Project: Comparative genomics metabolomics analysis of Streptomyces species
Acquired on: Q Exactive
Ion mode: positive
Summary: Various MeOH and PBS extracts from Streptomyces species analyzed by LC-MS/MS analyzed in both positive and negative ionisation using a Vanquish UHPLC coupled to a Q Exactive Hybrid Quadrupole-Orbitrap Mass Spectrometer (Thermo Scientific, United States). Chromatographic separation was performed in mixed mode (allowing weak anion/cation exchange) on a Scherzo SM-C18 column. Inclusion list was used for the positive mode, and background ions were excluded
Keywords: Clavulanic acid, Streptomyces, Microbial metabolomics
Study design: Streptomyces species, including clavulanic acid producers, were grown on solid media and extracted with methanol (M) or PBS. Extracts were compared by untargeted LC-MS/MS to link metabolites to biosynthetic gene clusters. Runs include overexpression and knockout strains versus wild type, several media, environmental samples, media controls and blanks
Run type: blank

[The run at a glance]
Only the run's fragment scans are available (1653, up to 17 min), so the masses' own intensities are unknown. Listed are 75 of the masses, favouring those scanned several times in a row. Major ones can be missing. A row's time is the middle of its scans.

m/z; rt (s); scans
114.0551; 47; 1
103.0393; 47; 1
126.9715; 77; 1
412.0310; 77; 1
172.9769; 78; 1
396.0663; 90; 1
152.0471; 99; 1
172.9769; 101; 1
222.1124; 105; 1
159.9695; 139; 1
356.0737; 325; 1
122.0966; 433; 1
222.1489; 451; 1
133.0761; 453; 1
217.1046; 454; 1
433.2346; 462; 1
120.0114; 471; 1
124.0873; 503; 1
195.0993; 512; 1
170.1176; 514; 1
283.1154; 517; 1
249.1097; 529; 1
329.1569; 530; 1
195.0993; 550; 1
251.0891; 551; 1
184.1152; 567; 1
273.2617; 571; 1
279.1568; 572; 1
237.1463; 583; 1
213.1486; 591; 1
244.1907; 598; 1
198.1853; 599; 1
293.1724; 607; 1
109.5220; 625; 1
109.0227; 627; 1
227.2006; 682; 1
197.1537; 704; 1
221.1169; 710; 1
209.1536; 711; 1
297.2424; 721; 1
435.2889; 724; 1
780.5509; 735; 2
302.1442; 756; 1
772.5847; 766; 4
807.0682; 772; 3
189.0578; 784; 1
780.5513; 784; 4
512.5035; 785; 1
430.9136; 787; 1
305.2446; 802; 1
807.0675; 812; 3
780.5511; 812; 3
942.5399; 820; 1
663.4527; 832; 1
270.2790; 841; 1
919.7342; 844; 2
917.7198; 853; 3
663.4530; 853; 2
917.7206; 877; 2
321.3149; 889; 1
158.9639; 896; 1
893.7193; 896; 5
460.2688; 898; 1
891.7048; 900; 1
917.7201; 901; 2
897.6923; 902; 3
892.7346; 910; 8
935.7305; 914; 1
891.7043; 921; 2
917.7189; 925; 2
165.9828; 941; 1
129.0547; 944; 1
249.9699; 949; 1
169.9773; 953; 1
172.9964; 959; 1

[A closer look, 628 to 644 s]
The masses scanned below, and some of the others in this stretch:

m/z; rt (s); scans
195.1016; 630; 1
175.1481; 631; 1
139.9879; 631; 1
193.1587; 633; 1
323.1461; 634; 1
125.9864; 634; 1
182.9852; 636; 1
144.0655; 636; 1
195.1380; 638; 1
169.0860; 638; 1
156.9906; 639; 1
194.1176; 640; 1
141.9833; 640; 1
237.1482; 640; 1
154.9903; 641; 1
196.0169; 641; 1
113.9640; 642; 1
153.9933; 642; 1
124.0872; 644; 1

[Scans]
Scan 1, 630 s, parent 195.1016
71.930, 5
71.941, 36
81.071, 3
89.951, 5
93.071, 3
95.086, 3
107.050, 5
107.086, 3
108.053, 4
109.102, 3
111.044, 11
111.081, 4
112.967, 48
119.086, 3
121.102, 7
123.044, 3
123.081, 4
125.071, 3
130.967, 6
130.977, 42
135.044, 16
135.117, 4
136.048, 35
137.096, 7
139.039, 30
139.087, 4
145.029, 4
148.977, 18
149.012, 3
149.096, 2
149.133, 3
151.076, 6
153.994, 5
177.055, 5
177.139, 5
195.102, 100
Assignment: Mass differences fit C4H8 to 139.039, C2H2O3 to 121.102. Ion C11H15O3+, likely [M+H]+ of C11H14O3; structure open.

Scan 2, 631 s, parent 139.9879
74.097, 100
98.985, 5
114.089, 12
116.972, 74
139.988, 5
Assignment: Likely inorganic or metal-containing ion. This scan alone may not settle the call.

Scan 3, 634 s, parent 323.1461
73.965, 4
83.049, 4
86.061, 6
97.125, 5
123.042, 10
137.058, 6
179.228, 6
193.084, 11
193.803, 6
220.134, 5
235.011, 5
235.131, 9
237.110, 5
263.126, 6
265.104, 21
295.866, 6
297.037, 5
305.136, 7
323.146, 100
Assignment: Mass differences fit H2O to 305.136, C2H4O2 to 263.126. Ion formula C15H24NaO6+; adduct and structure open. This scan alone may not settle the call.

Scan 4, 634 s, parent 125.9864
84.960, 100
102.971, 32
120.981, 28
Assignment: Probably not a sample metabolite as such: calcium adduct ion, CaC3H4NO2+.

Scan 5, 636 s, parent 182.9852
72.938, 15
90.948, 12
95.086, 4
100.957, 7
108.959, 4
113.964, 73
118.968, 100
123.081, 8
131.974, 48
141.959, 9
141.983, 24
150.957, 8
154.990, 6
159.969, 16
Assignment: Likely inorganic or metal-containing ion.

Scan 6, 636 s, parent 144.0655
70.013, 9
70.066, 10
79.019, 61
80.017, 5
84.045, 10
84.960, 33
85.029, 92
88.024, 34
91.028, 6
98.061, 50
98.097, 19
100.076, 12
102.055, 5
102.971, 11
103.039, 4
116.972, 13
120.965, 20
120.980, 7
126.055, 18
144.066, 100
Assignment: Mass differences fit H2O to 126.055, CO2 to 100.076, CH2O2 to 98.061, C2H2O3 to 70.066. Best ion formula, uncertain: C6H10NO3+. Possibly formed in the source.

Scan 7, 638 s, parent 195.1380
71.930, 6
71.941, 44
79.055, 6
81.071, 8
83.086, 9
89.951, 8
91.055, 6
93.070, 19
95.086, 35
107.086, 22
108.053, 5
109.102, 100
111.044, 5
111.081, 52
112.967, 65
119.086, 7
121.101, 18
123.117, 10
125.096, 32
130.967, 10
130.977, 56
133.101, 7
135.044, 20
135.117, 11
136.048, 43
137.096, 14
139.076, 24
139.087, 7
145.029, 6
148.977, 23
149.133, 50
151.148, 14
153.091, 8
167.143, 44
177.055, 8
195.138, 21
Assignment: Mass differences fit CO to 167.143, CO2 to 151.148, CH2O2 to 149.133, C4H8 to 139.076. Ion C12H19O2+, likely [M+H]+ of C12H18O2; structure open.

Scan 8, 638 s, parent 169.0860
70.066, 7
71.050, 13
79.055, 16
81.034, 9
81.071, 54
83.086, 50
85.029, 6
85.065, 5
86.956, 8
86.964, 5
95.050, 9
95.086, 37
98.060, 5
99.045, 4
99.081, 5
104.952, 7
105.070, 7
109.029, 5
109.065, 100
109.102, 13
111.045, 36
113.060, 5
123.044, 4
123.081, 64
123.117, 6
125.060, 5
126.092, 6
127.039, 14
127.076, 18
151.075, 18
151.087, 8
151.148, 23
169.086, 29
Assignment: Mass differences fit CH2O2 to 123.081, C2H4O2 to 109.065, C2H2O3 to 95.086, C3H2O3 to 83.086. Ion formula C9H13O3+; adduct and structure open. This scan alone may not settle the call.
Ranked candidates for C9H12O3 [M+H]+: 3-methyl-2-(3-oxobutyl)-2H-furan-5-one, CC(=O)CCC1OC(=O)C=C1C 0.17 | Epoxyoxophorone, CC1(C)CC(=O)C2OC2(C)C1=O 0.04 | 2-(3-oxobutyl)cyclopentane-1,3-dione, CC(=O)CCC1C(=O)CCC1=O 0.03 | none of these 0.76

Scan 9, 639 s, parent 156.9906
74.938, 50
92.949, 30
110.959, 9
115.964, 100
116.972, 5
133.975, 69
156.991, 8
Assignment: Likely inorganic or metal-containing ion.

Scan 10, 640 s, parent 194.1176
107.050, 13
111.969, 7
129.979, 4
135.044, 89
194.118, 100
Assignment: Mass differences fit C3H9N to 135.044. [M]+ of C11H16NO2; a weak lead is (4-carboxyphenyl)methyl-trimethylazanium, C[N+](C)(C)Cc1ccc(C(=O)O)cc1 or something close to it.
Ranked candidates for C11H16NO2 [M]+: (4-carboxyphenyl)methyl-trimethylazanium, C[N+](C)(C)Cc1ccc(C(=O)O)cc1 0.49 | (3-carboxyphenyl)methyl-trimethylazanium, C[N+](C)(C)Cc1cccc(C(=O)O)c1 0.06 | none of these 0.45

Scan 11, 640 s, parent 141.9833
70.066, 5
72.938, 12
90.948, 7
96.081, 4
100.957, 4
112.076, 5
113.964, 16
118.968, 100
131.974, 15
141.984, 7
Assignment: Probably not a sample metabolite as such: chromium adduct ion, CrC2H6N2O2+.

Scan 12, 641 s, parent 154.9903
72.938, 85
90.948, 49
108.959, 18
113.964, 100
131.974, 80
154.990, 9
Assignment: Likely inorganic or metal-containing ion.

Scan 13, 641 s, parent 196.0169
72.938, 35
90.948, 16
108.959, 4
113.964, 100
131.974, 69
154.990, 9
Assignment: Likely inorganic or metal-containing ion.

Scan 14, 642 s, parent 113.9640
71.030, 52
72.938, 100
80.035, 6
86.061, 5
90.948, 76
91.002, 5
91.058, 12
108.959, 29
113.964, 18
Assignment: Probably not a sample metabolite as such: iron adduct ion, FeC2H4NO+.

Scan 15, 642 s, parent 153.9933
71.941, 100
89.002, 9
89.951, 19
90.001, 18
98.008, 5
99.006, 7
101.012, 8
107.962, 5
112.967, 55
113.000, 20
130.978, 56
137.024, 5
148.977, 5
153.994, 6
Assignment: Likely inorganic or metal-containing ion.

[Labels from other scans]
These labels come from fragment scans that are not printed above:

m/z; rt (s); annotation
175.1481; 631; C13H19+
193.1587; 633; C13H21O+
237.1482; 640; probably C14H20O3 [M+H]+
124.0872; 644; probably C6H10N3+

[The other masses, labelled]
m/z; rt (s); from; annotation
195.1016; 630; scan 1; probably C11H14O3 [M+H]+
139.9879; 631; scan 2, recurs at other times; probably an inorganic or metal-containing ion (perhaps background, or a peak's tail)
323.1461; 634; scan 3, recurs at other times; probably C15H24NaO6+ (perhaps background, or a peak's tail)
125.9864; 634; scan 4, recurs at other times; probably a calcium adduct ion (perhaps background, or a peak's tail)
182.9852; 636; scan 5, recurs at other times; probably an inorganic or metal-containing ion (perhaps background, or a peak's tail)
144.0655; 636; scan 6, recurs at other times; tentatively C6H10NO3+ (perhaps background, or a peak's tail)
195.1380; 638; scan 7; probably C12H18O2 [M+H]+
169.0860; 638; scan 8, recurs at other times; probably C9H13O3+ (perhaps background, or a peak's tail)
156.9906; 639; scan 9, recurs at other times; probably an inorganic or metal-containing ion (perhaps background, or a peak's tail)
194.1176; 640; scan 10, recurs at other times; tentatively (4-carboxyphenyl)methyl-trimethylazanium or an isomer, C11H16NO2 [M]+, usually a lab contaminant (perhaps background, or a peak's tail)
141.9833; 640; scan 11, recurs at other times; probably a chromium adduct ion (perhaps background, or a peak's tail)
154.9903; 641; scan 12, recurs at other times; probably an inorganic or metal-containing ion (perhaps background, or a peak's tail)
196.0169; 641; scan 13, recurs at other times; probably an inorganic or metal-containing ion (perhaps background, or a peak's tail)
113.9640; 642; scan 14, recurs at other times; probably an iron adduct ion (perhaps background, or a peak's tail)
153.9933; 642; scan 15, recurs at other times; probably an inorganic or metal-containing ion (perhaps background, or a peak's tail)